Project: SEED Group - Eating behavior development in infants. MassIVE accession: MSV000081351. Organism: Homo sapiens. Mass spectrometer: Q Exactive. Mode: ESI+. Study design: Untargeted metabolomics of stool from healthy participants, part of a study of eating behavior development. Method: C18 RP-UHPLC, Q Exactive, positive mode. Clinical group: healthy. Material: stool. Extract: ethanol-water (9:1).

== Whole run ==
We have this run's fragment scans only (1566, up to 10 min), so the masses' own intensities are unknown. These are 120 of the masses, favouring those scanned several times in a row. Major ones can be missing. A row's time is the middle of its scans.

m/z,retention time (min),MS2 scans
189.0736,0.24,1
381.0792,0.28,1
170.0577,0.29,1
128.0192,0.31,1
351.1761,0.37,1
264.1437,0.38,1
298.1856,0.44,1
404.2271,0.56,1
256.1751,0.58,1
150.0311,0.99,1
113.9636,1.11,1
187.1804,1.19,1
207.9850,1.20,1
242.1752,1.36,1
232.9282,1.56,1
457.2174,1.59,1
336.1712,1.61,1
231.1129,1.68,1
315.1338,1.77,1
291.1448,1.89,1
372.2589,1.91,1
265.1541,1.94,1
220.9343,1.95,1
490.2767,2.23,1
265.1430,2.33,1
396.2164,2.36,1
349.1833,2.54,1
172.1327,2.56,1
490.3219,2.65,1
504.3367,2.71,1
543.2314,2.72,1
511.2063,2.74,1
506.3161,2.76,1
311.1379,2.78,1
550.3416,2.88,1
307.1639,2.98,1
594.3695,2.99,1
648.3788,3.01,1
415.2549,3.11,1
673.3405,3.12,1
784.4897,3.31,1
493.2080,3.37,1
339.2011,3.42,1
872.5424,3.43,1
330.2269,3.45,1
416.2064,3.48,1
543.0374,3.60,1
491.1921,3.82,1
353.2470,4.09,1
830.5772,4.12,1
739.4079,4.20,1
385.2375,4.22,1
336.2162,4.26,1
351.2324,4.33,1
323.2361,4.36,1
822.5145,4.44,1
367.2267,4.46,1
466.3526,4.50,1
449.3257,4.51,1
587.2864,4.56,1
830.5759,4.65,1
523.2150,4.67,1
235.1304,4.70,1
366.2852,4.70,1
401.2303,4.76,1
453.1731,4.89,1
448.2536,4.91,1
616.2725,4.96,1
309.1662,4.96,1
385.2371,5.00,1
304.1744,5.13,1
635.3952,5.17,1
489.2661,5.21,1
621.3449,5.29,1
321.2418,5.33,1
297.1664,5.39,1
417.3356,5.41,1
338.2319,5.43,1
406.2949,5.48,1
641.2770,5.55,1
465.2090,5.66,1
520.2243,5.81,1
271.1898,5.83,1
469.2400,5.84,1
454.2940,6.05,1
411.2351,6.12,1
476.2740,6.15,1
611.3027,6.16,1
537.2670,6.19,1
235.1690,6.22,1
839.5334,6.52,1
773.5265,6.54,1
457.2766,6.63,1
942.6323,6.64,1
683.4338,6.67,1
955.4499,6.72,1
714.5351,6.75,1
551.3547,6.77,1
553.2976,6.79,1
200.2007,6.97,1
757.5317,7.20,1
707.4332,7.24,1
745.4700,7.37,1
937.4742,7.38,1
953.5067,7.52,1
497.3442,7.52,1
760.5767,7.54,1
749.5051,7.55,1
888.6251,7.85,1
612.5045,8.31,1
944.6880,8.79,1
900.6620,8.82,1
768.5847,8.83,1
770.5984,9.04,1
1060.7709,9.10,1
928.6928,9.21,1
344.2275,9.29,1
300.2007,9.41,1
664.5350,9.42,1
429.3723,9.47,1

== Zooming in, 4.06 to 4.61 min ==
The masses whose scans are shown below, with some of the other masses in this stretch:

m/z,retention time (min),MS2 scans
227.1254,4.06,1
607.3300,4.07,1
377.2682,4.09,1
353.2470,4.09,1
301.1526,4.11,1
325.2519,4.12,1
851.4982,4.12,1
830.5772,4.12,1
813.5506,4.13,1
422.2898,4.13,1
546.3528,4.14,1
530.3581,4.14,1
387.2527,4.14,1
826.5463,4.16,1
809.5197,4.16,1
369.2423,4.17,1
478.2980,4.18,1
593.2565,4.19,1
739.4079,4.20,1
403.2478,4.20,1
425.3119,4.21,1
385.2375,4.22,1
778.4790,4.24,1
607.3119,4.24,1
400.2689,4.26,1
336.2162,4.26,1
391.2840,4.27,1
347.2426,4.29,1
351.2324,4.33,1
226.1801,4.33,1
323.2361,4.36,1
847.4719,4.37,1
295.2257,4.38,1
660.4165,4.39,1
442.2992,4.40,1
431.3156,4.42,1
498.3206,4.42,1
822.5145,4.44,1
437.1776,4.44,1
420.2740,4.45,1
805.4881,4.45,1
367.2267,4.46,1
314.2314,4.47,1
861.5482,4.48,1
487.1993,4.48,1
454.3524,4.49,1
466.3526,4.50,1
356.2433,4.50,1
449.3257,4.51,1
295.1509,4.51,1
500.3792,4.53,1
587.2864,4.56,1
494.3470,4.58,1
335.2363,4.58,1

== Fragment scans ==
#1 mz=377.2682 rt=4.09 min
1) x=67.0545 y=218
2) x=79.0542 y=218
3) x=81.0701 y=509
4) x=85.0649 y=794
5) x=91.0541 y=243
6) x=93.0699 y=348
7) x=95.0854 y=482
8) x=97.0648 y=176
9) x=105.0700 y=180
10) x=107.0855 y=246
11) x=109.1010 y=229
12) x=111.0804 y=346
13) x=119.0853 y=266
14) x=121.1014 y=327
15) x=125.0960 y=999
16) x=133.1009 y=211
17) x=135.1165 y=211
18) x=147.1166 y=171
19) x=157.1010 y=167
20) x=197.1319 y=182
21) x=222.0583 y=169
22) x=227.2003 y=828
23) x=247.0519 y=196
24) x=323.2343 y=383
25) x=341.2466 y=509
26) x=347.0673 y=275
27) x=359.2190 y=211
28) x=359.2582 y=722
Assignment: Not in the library, but it fragments like Alfaxalone (CC(=O)C1CCC2C3CCC4CC(O)CCC4(C)C3C(=O)CC12C) offset by +44.0262 = +C2H4O. Ion C23H37O4+, neutral C23H36O4. Treat the relationship as a lead only.
Fragment ions: 67.0545 C5H7+; 79.0542 C6H7+; 81.0701 C6H9+; 85.0649 C5H9O+; 91.0541 C7H7+; 93.0699 C7H9+; 95.0854 C7H11+; 105.0700 C8H9+; 107.0855 C8H11+; 109.1010 C8H13+; 111.0804 C7H11O+; 119.0853 C9H11+; 121.1014 C9H13+; 125.0960 C8H13O+; 135.1165 C10H15+; 147.1166 C11H15+; 157.1010 C12H13+; 197.1319 C15H17+; 341.2466 C23H33O2+; 359.2582 C23H35O3+

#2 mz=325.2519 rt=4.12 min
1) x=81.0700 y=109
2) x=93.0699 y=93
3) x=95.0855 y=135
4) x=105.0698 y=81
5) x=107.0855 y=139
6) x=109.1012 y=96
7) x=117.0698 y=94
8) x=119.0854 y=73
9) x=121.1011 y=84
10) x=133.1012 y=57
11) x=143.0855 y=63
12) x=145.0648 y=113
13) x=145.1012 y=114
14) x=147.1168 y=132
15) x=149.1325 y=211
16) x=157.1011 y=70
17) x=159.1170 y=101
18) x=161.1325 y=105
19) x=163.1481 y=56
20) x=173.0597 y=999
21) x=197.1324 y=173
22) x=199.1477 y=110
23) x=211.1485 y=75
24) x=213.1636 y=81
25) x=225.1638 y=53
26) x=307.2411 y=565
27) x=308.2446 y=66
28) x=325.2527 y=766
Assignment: Ion formula C23H33O+; adduct and structure open.
Fragment ions: 81.0700 C6H9+; 93.0699 C7H9+; 95.0855 C7H11+; 105.0698 C8H9+; 107.0855 C8H11+; 109.1012 C8H13+; 117.0698 C9H9+; 119.0854 C9H11+; 121.1011 C9H13+; 143.0855 C11H11+; 145.0648 C10H9O+; 145.1012 C11H13+; 147.1168 C11H15+; 149.1325 C11H17+; 157.1011 C12H13+; 159.1170 C12H15+; 161.1325 C12H17+; 163.1481 C12H19+; 197.1324 C15H17+; 199.1477 C15H19+; 211.1485 C16H19+; 213.1636 C16H21+; 225.1638 C17H21+; 307.2411 C23H31+; 325.2527 C23H33O+ (precursor)

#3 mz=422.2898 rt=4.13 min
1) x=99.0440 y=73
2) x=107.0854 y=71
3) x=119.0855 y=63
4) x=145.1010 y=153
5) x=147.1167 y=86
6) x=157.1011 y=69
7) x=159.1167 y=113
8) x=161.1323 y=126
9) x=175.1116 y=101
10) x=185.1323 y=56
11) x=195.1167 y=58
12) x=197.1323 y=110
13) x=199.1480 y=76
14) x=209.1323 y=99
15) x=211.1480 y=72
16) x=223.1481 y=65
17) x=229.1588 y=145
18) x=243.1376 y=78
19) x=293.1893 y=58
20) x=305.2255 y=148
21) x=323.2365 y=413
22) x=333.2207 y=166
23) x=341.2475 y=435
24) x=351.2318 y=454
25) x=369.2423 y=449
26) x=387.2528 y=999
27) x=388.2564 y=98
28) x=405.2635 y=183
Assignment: Tentatively 3a-7,12-diketo-cholanic-acid, CC(CCC(=O)O)C1CCC2C3C(=O)CC4CC(O)CCC4(C)C3CC(=O)C12C or a related isomer (C24H36O5, [M+NH4]+). Likely class: Steroids and steroid derivatives.
Possible structures for C24H36O5 [M+NH4]+ (probability): 3a-7,12-diketo-cholanic-acid, CC(CCC(=O)O)C1CCC2C3C(=O)CC4CC(O)CCC4(C)C3CC(=O)C12C 0.34; 3alpha-Hydroxy-1,7-dioxo-5beta-cholan-24-oic Acid, CC(CCC(=O)O)C1CCC2C3C(=O)CC4CC(O)CC(=O)C4(C)C3CCC12C 0.05; CC(CCC(=O)O)C1CCC2C3CC(=O)C4CC(=O)CCC4(C)C3CC(O)C12C 0.03; none of these 0.58
Fragment ions: 99.0440 C5H7O2+; 107.0854 C8H11+; 119.0855 C9H11+; 145.1010 C11H13+; 147.1167 C11H15+; 157.1011 C12H13+; 159.1167 C12H15+; 161.1323 C12H17+; 175.1116 C12H15O+; 185.1323 C14H17+; 195.1167 C15H15+; 197.1323 C15H17+; 199.1480 C15H19+; 209.1323 C16H17+; 211.1480 C16H19+; 223.1481 C17H19+; 229.1588 C16H21O+; 293.1893 C21H25O+; 305.2255 C23H29+; 323.2365 C23H31O+; 333.2207 C24H29O+; 341.2475 C23H33O2+; 351.2318 C24H31O2+; 369.2423 C24H33O3+; 387.2528 C24H35O4+; 405.2635 C24H37O5+

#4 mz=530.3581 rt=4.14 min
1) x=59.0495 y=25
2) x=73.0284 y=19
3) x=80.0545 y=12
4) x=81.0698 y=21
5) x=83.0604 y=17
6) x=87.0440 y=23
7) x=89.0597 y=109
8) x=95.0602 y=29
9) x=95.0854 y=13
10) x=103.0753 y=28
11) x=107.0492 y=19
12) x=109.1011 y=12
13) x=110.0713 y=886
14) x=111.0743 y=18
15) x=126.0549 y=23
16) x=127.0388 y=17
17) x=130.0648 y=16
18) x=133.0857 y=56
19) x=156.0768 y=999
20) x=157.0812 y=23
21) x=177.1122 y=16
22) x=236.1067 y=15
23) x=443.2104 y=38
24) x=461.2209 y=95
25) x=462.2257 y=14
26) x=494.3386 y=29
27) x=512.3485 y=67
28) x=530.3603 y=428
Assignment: Level 2: His-CDCA | C30H47N3O5 | [M+H]+ | CC(CCC(=O)NC(Cc1c[nH]cn1)C(=O)O)C1CCC2C3C(O)CC4CC(O)CCC4(C)C3CCC12C Alternative with the same formula: His-HDCA (CC(CCC(=O)NC(Cc1c[nH]cn1)C(=O)O)C1CCC2C3CC(O)C4CC(O)CCC4(C)C3CCC12C).
Fragment ions: 83.0604 C4H7N2+; 95.0602 C5H7N2+; 110.0713 C5H8N3+; 156.0768 C6H10N3O2+; 494.3386 C30H44N3O3+; 512.3485 C30H46N3O4+; 530.3603 C30H48N3O5+ (precursor)

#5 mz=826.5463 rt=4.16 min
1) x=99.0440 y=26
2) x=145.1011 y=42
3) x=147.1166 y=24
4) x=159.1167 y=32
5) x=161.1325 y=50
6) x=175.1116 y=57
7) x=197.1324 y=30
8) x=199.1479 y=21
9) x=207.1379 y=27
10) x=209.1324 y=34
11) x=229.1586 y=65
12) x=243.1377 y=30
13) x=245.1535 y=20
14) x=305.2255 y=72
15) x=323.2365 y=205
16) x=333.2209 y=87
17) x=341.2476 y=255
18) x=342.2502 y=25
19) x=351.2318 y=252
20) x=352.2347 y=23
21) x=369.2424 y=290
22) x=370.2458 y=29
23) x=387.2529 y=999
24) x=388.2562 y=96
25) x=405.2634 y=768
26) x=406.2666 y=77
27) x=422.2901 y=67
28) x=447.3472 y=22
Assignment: Elutes with scan 3, and the two masses fit one molecule, C24H36O5, as [M+NH4]+ there and [2M+NH4]+ here. Tentatively 3a-7,12-diketo-cholanic-acid, CC(CCC(=O)O)C1CCC2C3C(=O)CC4CC(O)CCC4(C)C3CC(=O)C12C or a related isomer (C24H36O5, [2M+NH4]+). Another ion of the same compound would help confirm this.
Fragment ions: 145.1011 C11H13+; 161.1325 C12H17+; 175.1116 C12H15O+; 229.1586 C16H21O+; 305.2255 C23H29+; 323.2365 C23H31O+; 333.2209 C24H29O+; 341.2476 C23H33O2+; 351.2318 C24H31O2+; 369.2424 C24H33O3+; 387.2529 C24H35O4+; 405.2634 C24H37O5+; 422.2901 C24H40NO5+

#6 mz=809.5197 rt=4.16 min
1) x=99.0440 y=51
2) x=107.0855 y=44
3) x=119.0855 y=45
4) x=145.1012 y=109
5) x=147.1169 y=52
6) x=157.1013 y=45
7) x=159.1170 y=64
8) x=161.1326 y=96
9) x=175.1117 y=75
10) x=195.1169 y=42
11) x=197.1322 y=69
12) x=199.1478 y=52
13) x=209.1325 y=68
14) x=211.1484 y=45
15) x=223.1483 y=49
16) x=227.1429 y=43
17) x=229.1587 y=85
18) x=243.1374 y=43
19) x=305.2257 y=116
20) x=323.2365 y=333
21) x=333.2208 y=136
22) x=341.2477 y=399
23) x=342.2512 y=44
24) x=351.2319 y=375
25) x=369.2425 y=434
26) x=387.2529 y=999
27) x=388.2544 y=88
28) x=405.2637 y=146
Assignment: Elutes with scan 3, and together they fit one molecule, C24H36O5, as [M+NH4]+ there and [2M+H]+ here. That would make the ion C48H73O10+.
Fragment ions: 99.0440 C5H7O2+; 107.0855 C8H11+; 119.0855 C9H11+; 145.1012 C11H13+; 147.1169 C11H15+; 157.1013 C12H13+; 159.1170 C12H15+; 161.1326 C12H17+; 175.1117 C12H15O+; 195.1169 C15H15+; 197.1322 C15H17+; 199.1478 C15H19+; 209.1325 C16H17+; 211.1484 C16H19+; 223.1483 C17H19+; 227.1429 C16H19O+; 229.1587 C16H21O+; 243.1374 C16H19O2+; 305.2257 C23H29+; 323.2365 C23H31O+; 333.2208 C24H29O+; 341.2477 C23H33O2+; 351.2319 C24H31O2+; 369.2425 C24H33O3+; 387.2529 C24H35O4+; 405.2637 C24H37O5+

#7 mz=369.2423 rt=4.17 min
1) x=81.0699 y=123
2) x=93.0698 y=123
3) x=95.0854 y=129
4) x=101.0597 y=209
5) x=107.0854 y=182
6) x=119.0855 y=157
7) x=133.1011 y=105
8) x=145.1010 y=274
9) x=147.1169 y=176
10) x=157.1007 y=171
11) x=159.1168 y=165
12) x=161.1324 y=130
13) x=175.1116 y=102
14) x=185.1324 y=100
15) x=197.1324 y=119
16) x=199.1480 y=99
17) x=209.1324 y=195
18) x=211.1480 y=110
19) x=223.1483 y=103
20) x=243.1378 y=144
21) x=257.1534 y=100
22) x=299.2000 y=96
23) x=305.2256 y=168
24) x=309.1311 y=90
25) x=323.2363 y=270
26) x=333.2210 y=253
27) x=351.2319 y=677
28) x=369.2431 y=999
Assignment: Comes out with scan 3, and together they fit one molecule, C24H36O5, as [M+NH4]+ there and [M+H-2H2O]+ here. So this ion is probably C24H33O3+.
Fragment ions: 93.0698 C7H9+; 95.0854 C7H11+; 107.0854 C8H11+; 119.0855 C9H11+; 145.1010 C11H13+; 147.1169 C11H15+; 157.1007 C12H13+; 159.1168 C12H15+; 161.1324 C12H17+; 185.1324 C14H17+; 197.1324 C15H17+; 199.1480 C15H19+; 209.1324 C16H17+; 211.1480 C16H19+; 223.1483 C17H19+; 243.1378 C16H19O2+; 257.1534 C17H21O2+; 305.2256 C23H29+; 323.2363 C23H31O+; 333.2210 C24H29O+; 351.2319 C24H31O2+; 369.2431 C24H33O3+ (precursor)

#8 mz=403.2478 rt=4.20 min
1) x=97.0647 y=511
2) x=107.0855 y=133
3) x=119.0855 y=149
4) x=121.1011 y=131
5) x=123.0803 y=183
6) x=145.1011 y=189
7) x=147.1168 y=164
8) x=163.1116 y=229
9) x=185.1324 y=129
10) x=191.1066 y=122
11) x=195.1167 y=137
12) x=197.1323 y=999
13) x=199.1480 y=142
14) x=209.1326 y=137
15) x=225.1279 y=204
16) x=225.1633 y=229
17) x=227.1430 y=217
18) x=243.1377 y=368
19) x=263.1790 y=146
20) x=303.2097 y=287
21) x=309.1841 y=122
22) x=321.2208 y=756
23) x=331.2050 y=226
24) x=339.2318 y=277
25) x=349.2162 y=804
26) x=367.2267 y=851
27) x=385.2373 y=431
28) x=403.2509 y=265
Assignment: C24H35O5+; most likely C24H34O5 as [M+H]+. No structure assigned. Likely class: Steroids and steroid derivatives.
Possible structures for C24H34O5 [M+H]+ (probability): 7alpha-Hydroxy-3,12-dioxochol-4-en-24-oic Acid, CC(CCC(=O)O)C1CCC2C3C(O)CC4=CC(=O)CCC4(C)C3CC(=O)C12C 0.10; CC12C(=O)CC3C(C(=O)CC4(C)CC(=O)CCC34C)C1CCC2CCCC(=O)O 0.04; 3,12,15-Trioxo-5beta-cholan-24-oic Acid, CC(CCC(=O)O)C1CC(=O)C2C3CCC4CC(=O)CCC4(C)C3CC(=O)C12C 0.03; CC(CCC(=O)O)C1CCC2C3CCC4=C(O)C(=O)CCC4(C)C3CC(=O)C12C 0.03; none of these 0.80
Fragment ions: 97.0647 C6H9O+; 107.0855 C8H11+; 119.0855 C9H11+; 121.1011 C9H13+; 123.0803 C8H11O+; 145.1011 C11H13+; 147.1168 C11H15+; 163.1116 C11H15O+; 185.1324 C14H17+; 191.1066 C12H15O2+; 195.1167 C15H15+; 197.1323 C15H17+; 199.1480 C15H19+; 209.1326 C16H17+; 225.1279 C16H17O+; 225.1633 C17H21+; 227.1430 C16H19O+; 243.1377 C16H19O2+; 303.2097 C23H27+; 309.1841 C21H25O2+; 321.2208 C23H29O+; 331.2050 C24H27O+; 339.2318 C23H31O2+; 349.2162 C24H29O2+; 367.2267 C24H31O3+; 385.2373 C24H33O4+; 403.2509 C24H35O5+ (precursor)

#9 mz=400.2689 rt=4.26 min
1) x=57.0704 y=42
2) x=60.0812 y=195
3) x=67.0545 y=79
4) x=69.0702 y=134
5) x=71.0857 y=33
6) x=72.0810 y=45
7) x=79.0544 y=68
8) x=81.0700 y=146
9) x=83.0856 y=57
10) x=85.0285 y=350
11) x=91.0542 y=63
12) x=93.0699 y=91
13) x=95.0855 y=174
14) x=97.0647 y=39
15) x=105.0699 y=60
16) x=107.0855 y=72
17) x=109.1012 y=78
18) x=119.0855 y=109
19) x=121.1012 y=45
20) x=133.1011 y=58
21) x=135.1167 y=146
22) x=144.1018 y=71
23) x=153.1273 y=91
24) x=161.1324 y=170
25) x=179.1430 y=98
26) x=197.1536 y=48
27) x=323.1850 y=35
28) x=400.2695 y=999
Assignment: Fragments are those of a acylcarnitine. Mass fits CAR 14:2;O2, C21H37NO6, as [M+H]+. The places of the oxygens and of any double bond are not determined.
Fragment ions: 57.0704 C4H9+; 60.0812 C3H10N+; 67.0545 C5H7+; 69.0702 C5H9+; 71.0857 C5H11+; 72.0810 C4H10N+; 79.0544 C6H7+; 81.0700 C6H9+; 83.0856 C6H11+; 85.0285 C4H5O2+; 91.0542 C7H7+; 93.0699 C7H9+; 95.0855 C7H11+; 97.0647 C6H9O+; 105.0699 C8H9+; 107.0855 C8H11+; 109.1012 C8H13+; 119.0855 C9H11+; 121.1012 C9H13+; 135.1167 C10H15+; 144.1018 C7H14NO2+; 153.1273 C10H17O+; 161.1324 C12H17+; 179.1430 C12H19O+; 197.1536 C12H21O2+; 323.1850 C18H27O5+; 400.2695 C21H38NO6+ (precursor)

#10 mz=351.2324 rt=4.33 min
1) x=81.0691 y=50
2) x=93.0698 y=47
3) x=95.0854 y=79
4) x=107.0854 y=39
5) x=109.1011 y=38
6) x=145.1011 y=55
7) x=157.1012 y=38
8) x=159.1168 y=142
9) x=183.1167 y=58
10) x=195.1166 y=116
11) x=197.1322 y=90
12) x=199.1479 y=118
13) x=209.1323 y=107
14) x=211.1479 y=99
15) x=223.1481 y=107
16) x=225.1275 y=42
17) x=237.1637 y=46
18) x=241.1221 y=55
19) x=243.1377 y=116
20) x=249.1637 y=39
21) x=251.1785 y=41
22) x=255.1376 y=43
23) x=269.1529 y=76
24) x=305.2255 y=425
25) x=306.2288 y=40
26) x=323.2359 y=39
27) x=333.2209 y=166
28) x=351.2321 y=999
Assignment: Ion formula C24H31O2+; adduct and structure open. Likely class: Steroids and steroid derivatives.
Fragment ions: 81.0691 C6H9+; 93.0698 C7H9+; 95.0854 C7H11+; 107.0854 C8H11+; 109.1011 C8H13+; 145.1011 C11H13+; 157.1012 C12H13+; 159.1168 C12H15+; 183.1167 C14H15+; 195.1166 C15H15+; 197.1322 C15H17+; 199.1479 C15H19+; 209.1323 C16H17+; 211.1479 C16H19+; 223.1481 C17H19+; 225.1275 C16H17O+; 237.1637 C18H21+; 241.1221 C16H17O2+; 243.1377 C16H19O2+; 249.1637 C19H21+; 251.1785 C19H23+; 255.1376 C17H19O2+; 269.1529 C18H21O2+; 305.2255 C23H29+; 323.2359 C23H31O+; 333.2209 C24H29O+; 351.2321 C24H31O2+ (precursor)

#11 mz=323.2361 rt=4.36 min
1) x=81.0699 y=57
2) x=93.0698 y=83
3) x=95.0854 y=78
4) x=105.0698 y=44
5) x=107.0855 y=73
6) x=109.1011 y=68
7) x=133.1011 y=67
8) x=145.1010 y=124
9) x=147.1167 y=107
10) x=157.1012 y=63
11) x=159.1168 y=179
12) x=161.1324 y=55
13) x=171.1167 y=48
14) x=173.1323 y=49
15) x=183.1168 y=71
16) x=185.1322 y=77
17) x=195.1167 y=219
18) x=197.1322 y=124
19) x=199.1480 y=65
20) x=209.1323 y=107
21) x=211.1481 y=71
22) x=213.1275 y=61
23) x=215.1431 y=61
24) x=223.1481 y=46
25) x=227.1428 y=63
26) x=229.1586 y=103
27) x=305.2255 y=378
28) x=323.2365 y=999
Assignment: Ion formula C23H31O+; adduct and structure open.
Fragment ions: 81.0699 C6H9+; 93.0698 C7H9+; 95.0854 C7H11+; 105.0698 C8H9+; 107.0855 C8H11+; 109.1011 C8H13+; 145.1010 C11H13+; 147.1167 C11H15+; 157.1012 C12H13+; 159.1168 C12H15+; 161.1324 C12H17+; 171.1167 C13H15+; 173.1323 C13H17+; 183.1168 C14H15+; 185.1322 C14H17+; 195.1167 C15H15+; 197.1322 C15H17+; 199.1480 C15H19+; 209.1323 C16H17+; 211.1481 C16H19+; 213.1275 C15H17O+; 215.1431 C15H19O+; 223.1481 C17H19+; 227.1428 C16H19O+; 229.1586 C16H21O+; 305.2255 C23H29+; 323.2365 C23H31O+ (precursor)

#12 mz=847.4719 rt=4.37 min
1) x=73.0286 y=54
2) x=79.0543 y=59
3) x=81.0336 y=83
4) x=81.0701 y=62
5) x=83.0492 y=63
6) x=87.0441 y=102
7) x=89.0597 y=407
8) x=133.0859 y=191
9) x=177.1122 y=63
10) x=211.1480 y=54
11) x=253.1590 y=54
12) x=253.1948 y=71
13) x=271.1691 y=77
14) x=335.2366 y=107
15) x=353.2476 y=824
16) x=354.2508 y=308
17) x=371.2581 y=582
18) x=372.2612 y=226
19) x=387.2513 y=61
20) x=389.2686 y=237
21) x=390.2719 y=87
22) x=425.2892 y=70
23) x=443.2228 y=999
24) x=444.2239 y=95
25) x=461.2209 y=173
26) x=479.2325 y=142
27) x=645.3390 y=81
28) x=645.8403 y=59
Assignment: By mass alone: 89.0597 C4H9O2+, 87.0441 C4H7O2+, 83.0492 C5H7O+, 81.0701 C6H9+, 81.0336 C5H5O+, 79.0543 C6H7+, 73.0286 C3H5O2+.

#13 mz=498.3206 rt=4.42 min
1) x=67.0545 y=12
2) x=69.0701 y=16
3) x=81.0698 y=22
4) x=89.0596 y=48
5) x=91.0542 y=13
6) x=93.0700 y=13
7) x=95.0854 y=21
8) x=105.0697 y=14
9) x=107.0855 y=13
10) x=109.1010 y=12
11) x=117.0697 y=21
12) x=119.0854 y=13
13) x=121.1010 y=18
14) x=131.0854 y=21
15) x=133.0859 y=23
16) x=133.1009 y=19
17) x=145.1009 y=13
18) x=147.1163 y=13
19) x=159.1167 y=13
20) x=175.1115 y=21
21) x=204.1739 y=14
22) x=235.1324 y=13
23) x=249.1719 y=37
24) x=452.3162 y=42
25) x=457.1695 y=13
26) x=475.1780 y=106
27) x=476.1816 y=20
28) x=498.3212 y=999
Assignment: Tentative composition C30H44NO5+. This scan alone may not settle the call.
Fragment ions: 67.0545 C5H7+; 69.0701 C5H9+; 81.0698 C6H9+; 91.0542 C7H7+; 93.0700 C7H9+; 95.0854 C7H11+; 105.0697 C8H9+; 107.0855 C8H11+; 109.1010 C8H13+; 117.0697 C9H9+; 119.0854 C9H11+; 121.1010 C9H13+; 131.0854 C10H11+; 145.1009 C11H13+; 147.1163 C11H15+; 159.1167 C12H15+; 175.1115 C12H15O+; 204.1739 C14H22N+; 235.1324 C14H19O3+; 249.1719 C15H23NO2+•; 452.3162 C29H42NO3+; 498.3212 C30H44NO5+ (precursor)

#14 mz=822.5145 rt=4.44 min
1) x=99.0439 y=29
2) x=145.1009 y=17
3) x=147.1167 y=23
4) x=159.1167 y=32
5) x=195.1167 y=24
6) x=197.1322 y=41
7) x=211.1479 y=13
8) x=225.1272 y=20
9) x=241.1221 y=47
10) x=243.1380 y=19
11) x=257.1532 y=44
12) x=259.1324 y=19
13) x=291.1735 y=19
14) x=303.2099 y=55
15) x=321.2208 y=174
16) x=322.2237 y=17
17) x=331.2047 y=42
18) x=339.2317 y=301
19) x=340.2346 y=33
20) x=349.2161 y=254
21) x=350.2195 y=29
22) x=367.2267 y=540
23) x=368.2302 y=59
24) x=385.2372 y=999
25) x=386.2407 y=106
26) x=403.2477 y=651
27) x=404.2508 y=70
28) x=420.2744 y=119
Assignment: Tentatively Dehydrocholic acid, CC(CCC(=O)O)C1CCC2C3C(=O)CC4CC(=O)CCC4(C)C3CC(=O)C12C or a related isomer (C24H34O5, [2M+NH4]+). Likely class: Steroids and steroid derivatives. Another ion of the same compound would help confirm this.
Fragment ions: 197.1322 C15H17+; 241.1221 C16H17O2+; 257.1532 C17H21O2+; 303.2099 C23H27+; 321.2208 C23H29O+; 331.2047 C24H27O+; 339.2317 C23H31O2+; 349.2161 C24H29O2+; 367.2267 C24H31O3+; 385.2372 C24H33O4+; 403.2477 C24H35O5+; 420.2744 C24H38NO5+

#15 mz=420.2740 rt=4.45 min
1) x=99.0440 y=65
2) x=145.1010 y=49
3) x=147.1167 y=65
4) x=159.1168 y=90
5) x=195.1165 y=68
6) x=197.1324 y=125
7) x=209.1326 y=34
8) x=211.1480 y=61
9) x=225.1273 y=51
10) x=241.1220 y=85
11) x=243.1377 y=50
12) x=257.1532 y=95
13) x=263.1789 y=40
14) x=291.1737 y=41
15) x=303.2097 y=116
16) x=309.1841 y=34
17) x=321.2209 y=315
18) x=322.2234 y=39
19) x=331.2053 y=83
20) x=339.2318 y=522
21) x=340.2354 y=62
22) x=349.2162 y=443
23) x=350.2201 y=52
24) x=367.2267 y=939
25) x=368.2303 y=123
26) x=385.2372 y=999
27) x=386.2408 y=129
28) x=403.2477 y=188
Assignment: Elutes with scan 14, and together they fit one molecule, C24H34O5, as [2M+NH4]+ there and [M+NH4]+ here. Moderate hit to Dehydrocholic acid, CC(CCC(=O)O)C1CCC2C3C(=O)CC4CC(=O)CCC4(C)C3CC(=O)C12C; C24H34O5 as [M+NH4]+. The formula is firmer than the structure. Compound class: Lipids and lipid-like molecules > Steroids and steroid derivatives.
Fragment ions: 321.2209 C23H29O+; 339.2318 C23H31O2+; 349.2162 C24H29O2+; 367.2267 C24H31O3+; 385.2372 C24H33O4+; 403.2477 C24H35O5+

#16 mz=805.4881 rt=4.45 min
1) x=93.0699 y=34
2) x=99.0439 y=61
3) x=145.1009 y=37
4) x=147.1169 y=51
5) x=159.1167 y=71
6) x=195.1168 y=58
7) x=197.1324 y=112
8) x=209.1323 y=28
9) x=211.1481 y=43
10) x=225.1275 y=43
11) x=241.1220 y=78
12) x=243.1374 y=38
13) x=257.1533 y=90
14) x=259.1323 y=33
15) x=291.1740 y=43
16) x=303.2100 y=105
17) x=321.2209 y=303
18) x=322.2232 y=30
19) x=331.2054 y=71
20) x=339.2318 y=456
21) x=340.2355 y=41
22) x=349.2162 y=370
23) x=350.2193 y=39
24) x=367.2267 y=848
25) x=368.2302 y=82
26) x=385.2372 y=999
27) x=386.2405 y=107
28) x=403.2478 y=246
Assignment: Comes out with scan 14, and together they fit one molecule, C24H34O5, as [2M+NH4]+ there and [2M+H]+ here. That would make the ion C48H69O10+.
Fragment ions: 99.0439 C5H7O2+; 147.1169 C11H15+; 159.1167 C12H15+; 195.1168 C15H15+; 197.1324 C15H17+; 211.1481 C16H19+; 225.1275 C16H17O+; 241.1220 C16H17O2+; 257.1533 C17H21O2+; 291.1740 C21H23O+; 303.2100 C23H27+; 321.2209 C23H29O+; 331.2054 C24H27O+; 339.2318 C23H31O2+; 349.2162 C24H29O2+; 367.2267 C24H31O3+; 385.2372 C24H33O4+; 403.2478 C24H35O5+

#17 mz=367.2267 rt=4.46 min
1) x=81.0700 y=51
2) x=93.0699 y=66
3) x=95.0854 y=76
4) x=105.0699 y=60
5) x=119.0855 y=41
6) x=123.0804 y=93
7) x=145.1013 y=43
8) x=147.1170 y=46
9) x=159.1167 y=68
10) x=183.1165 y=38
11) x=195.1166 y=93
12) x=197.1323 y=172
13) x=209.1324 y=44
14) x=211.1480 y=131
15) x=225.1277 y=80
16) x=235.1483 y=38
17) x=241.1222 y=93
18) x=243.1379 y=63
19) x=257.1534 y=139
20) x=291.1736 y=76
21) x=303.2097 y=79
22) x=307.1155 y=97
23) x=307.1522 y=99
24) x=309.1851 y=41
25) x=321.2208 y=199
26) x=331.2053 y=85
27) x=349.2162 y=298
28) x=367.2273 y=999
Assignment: Appears at about the same time as scan 14, and together they fit one molecule, C24H34O5, as [2M+NH4]+ there and [M+H-2H2O]+ here. So this ion is probably C24H31O3+.
Fragment ions: 81.0700 C6H9+; 93.0699 C7H9+; 95.0854 C7H11+; 105.0699 C8H9+; 119.0855 C9H11+; 123.0804 C8H11O+; 145.1013 C11H13+; 147.1170 C11H15+; 159.1167 C12H15+; 183.1165 C14H15+; 195.1166 C15H15+; 197.1323 C15H17+; 209.1324 C16H17+; 211.1480 C16H19+; 225.1277 C16H17O+; 235.1483 C18H19+; 241.1222 C16H17O2+; 243.1379 C16H19O2+; 257.1534 C17H21O2+; 291.1736 C21H23O+; 303.2097 C23H27+; 309.1851 C21H25O2+; 321.2208 C23H29O+; 331.2053 C24H27O+; 349.2162 C24H29O2+; 367.2273 C24H31O3+ (precursor)

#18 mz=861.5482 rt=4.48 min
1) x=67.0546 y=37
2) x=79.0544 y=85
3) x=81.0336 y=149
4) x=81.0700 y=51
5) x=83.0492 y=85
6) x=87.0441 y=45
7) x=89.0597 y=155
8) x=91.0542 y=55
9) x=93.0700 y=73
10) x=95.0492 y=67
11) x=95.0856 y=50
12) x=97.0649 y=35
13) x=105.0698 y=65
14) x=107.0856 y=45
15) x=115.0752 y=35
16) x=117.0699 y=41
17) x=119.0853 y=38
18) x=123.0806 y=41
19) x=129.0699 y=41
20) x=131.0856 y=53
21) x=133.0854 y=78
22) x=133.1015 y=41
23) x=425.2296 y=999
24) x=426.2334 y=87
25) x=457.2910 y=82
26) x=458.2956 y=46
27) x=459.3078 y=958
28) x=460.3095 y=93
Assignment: Tentative composition C45H82O13P+. The call may need more than this one scan.
Fragment ions: 79.0544 C6H7+; 81.0336 C5H5O+; 81.0700 C6H9+; 83.0492 C5H7O+; 87.0441 C4H7O2+; 91.0542 C7H7+; 93.0700 C7H9+; 95.0492 C6H7O+; 95.0856 C7H11+; 105.0698 C8H9+; 107.0856 C8H11+; 117.0699 C9H9+; 123.0806 C8H11O+; 129.0699 C10H9+; 131.0856 C10H11+; 425.2296 C19H38O8P+; 459.3078 C21H48O8P+

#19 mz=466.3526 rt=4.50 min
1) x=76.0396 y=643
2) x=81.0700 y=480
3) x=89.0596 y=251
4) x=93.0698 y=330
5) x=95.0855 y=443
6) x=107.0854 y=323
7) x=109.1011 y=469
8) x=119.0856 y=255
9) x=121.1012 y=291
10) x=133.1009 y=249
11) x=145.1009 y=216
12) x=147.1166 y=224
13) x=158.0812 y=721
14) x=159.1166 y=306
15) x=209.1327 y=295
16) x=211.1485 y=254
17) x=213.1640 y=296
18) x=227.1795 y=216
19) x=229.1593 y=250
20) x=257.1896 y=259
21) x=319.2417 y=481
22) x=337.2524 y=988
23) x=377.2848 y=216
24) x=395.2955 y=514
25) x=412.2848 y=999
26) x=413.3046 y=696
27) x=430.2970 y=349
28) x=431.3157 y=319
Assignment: Tentative composition C27H48NO5+.
Fragment ions: 81.0700 C6H9+; 93.0698 C7H9+; 95.0855 C7H11+; 107.0854 C8H11+; 109.1011 C8H13+; 119.0856 C9H11+; 121.1012 C9H13+; 145.1009 C11H13+; 147.1166 C11H15+; 158.0812 C7H12NO3+; 159.1166 C12H15+; 209.1327 C16H17+; 211.1485 C16H19+; 213.1640 C16H21+; 227.1795 C17H23+; 229.1593 C16H21O+; 319.2417 C24H31+; 337.2524 C24H33O+; 377.2848 C27H37O+; 395.2955 C27H39O2+; 413.3046 C27H41O3+; 431.3157 C27H43O4+

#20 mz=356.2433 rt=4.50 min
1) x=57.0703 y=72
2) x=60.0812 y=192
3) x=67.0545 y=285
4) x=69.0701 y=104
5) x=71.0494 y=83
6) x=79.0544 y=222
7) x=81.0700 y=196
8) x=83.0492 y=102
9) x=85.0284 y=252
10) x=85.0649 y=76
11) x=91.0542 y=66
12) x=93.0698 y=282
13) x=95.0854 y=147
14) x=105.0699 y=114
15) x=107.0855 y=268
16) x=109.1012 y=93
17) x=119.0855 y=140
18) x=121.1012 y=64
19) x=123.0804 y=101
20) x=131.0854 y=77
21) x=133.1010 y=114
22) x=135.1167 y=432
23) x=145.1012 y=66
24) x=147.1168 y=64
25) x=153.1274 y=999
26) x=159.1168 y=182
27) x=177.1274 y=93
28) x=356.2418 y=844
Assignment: C19H34NO5+; most likely C19H33NO5 as [M+H]+. No structure assigned.
Fragment ions: 57.0703 C4H9+; 60.0812 C3H10N+; 67.0545 C5H7+; 69.0701 C5H9+; 71.0494 C4H7O+; 79.0544 C6H7+; 81.0700 C6H9+; 83.0492 C5H7O+; 85.0284 C4H5O2+; 85.0649 C5H9O+; 91.0542 C7H7+; 93.0698 C7H9+; 95.0854 C7H11+; 105.0699 C8H9+; 107.0855 C8H11+; 109.1012 C8H13+; 119.0855 C9H11+; 121.1012 C9H13+; 123.0804 C8H11O+; 131.0854 C10H11+; 135.1167 C10H15+; 145.1012 C11H13+; 147.1168 C11H15+; 153.1274 C10H17O+; 159.1168 C12H15+; 177.1274 C12H17O+; 356.2418 C19H34NO5+ (precursor)

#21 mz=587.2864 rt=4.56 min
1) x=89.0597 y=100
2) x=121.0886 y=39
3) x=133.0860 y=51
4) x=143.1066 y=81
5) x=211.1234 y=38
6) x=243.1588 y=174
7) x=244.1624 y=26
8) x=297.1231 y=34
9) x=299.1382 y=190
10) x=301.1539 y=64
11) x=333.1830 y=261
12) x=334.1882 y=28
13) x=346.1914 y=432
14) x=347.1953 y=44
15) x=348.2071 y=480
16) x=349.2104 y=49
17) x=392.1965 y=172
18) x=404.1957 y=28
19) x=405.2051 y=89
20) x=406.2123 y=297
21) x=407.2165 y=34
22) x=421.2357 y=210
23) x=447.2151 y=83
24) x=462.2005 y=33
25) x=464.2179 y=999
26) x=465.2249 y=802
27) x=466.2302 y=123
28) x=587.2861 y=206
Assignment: C33H39N4O6+; most likely C33H38N4O6 as [M+H]+. No structure assigned. Likely class: Tetrapyrroles and derivatives.
Possible structures for C33H38N4O6 [M+H]+ (probability): C=CC1=C(C)C(Cc2[nH]c(C=c3[nH]c(=CC4=NC(=O)C(C)C4=CC)c(C)c3CCC(=O)O)c(CCC(=O)O)c2C)NC1=O 0.22; none of these 0.78
Fragment ions: 143.1066 C8H15O2+; 243.1588 C13H23O4+; 299.1382 C17H19N2O3+; 301.1539 C17H21N2O3+; 333.1830 C21H23N3O+•; 346.1914 C22H24N3O+; 348.2071 C22H26N3O+; 392.1965 C23H26N3O3+; 405.2051 C26H29O4+; 406.2123 C24H28N3O3+; 464.2179 C26H30N3O5+; 587.2861 C33H39N4O6+ (precursor)

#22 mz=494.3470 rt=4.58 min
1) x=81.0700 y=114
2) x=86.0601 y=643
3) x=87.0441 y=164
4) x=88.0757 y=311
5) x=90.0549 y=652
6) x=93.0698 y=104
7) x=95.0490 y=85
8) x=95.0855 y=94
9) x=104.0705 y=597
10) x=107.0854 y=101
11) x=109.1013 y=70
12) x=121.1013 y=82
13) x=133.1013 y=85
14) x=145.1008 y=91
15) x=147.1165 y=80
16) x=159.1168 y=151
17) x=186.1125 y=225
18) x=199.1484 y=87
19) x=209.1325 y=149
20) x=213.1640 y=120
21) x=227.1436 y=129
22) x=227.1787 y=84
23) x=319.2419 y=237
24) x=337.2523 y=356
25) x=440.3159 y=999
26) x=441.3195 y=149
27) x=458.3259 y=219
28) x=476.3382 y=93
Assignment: C28H48NO6+; most likely C28H47NO6 as [M+H]+. No structure assigned. Likely class: Steroids and steroid derivatives.
Fragment ions: 81.0700 C6H9+; 86.0601 C4H8NO+; 87.0441 C4H7O2+; 88.0757 C4H10NO+; 90.0549 C3H8NO2+; 93.0698 C7H9+; 95.0490 C6H7O+; 95.0855 C7H11+; 104.0705 C4H10NO2+; 107.0854 C8H11+; 109.1013 C8H13+; 121.1013 C9H13+; 145.1008 C11H13+; 147.1165 C11H15+; 159.1168 C12H15+; 186.1125 C9H16NO3+; 199.1484 C15H19+; 209.1325 C16H17+; 213.1640 C16H21+; 227.1436 C16H19O+; 227.1787 C17H23+; 440.3159 C28H42NO3+; 458.3259 C28H44NO4+; 476.3382 C28H46NO5+

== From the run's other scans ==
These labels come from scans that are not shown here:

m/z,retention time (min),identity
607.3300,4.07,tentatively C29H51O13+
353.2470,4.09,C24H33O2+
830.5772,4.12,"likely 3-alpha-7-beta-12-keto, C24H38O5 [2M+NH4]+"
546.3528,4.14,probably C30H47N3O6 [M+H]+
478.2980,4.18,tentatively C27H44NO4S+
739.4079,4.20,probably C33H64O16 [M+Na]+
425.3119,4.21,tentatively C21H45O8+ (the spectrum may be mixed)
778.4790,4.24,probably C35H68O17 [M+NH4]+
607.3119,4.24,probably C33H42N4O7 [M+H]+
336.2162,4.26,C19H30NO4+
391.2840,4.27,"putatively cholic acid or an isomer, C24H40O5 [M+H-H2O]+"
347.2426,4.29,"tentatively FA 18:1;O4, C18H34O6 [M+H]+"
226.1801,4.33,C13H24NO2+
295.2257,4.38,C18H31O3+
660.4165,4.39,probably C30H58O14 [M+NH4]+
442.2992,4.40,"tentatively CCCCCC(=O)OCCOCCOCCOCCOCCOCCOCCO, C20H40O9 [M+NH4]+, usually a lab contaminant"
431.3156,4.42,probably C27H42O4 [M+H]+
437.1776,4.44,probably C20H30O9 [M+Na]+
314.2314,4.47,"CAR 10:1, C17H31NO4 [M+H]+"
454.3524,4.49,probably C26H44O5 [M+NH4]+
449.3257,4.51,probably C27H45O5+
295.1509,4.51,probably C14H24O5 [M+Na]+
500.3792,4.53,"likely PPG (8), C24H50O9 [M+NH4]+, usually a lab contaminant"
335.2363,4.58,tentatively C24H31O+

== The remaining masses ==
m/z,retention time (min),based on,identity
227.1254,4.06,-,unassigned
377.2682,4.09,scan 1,C23H37O4+
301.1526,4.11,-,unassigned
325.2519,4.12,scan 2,C23H33O+
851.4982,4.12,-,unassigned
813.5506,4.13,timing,probably [2M+H]+ of the molecule that gives 830.5772 (likely 3-alpha-7-beta-12-keto)
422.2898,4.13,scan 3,"tentatively 3a-7,12-diketo-cholanic-acid or an isomer, C24H36O5 [M+NH4]+"
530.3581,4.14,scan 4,"putatively His-CDCA or an isomer, C30H47N3O5 [M+H]+"
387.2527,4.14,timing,"probably [M+H-H2O]+ of the molecule that gives 422.2898 (tentatively 3a-7,12-diketo-cholanic-acid or an isomer)"
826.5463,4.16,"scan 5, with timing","probably [2M+NH4]+ of the molecule that gives 422.2898 (tentatively 3a-7,12-diketo-cholanic-acid or an isomer)"
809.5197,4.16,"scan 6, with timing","probably [2M+H]+ of the molecule that gives 422.2898 (tentatively 3a-7,12-diketo-cholanic-acid or an isomer)"
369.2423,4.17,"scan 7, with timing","probably [M+H-2H2O]+ of the molecule that gives 422.2898 (tentatively 3a-7,12-diketo-cholanic-acid or an isomer)"
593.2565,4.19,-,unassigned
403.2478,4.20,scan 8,probably C24H34O5 [M+H]+
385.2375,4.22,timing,probably [M+H-H2O]+ of the molecule that gives 403.2478 (C24H34O5)
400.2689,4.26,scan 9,"CAR 14:2;O2, C21H37NO6 [M+H]+"
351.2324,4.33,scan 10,C24H31O2+
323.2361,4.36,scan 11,C23H31O+
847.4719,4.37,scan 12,unassigned
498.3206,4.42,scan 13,tentatively C30H44NO5+
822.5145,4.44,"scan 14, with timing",probably [2M+NH4]+ of the molecule that gives 420.2740 (tentatively Dehydrocholic acid or an isomer)
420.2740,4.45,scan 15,"tentatively Dehydrocholic acid or an isomer, C24H34O5 [M+NH4]+"
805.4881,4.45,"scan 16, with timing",probably [2M+H]+ of the molecule that gives 420.2740 (tentatively Dehydrocholic acid or an isomer)
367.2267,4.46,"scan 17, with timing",probably [M+H-2H2O]+ of the molecule that gives 420.2740 (tentatively Dehydrocholic acid or an isomer)
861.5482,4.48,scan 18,tentatively C45H82O13P+
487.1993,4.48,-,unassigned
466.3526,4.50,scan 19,tentatively C27H48NO5+
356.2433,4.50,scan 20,probably C19H33NO5 [M+H]+
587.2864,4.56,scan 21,probably C33H38N4O6 [M+H]+
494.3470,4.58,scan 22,probably C28H47NO6 [M+H]+

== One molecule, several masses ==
- At 4.12 min, 2 masses probably come from one molecule, likely 3-alpha-7-beta-12-keto (C24H38O5): 830.5772 [2M+NH4]+ and 813.5506 [2M+H]+.
- At 4.13 min, 5 masses probably come from one molecule, tentatively 3a-7,12-diketo-cholanic-acid or an isomer (C24H36O5): 422.2898 [M+NH4]+, 387.2527 [M+H-H2O]+, 369.2423 [M+H-2H2O]+, 809.5197 [2M+H]+ and 826.5463 [2M+NH4]+.
- At 4.20 min, 2 masses probably come from one molecule, C24H34O5: 403.2478 [M+H]+ and 385.2375 [M+H-H2O]+.
- At 4.45 min, 4 masses probably come from one molecule, tentatively Dehydrocholic acid or an isomer (C24H34O5): 420.2740 [M+NH4]+, 367.2267 [M+H-2H2O]+, 805.4881 [2M+H]+ and 822.5145 [2M+NH4]+.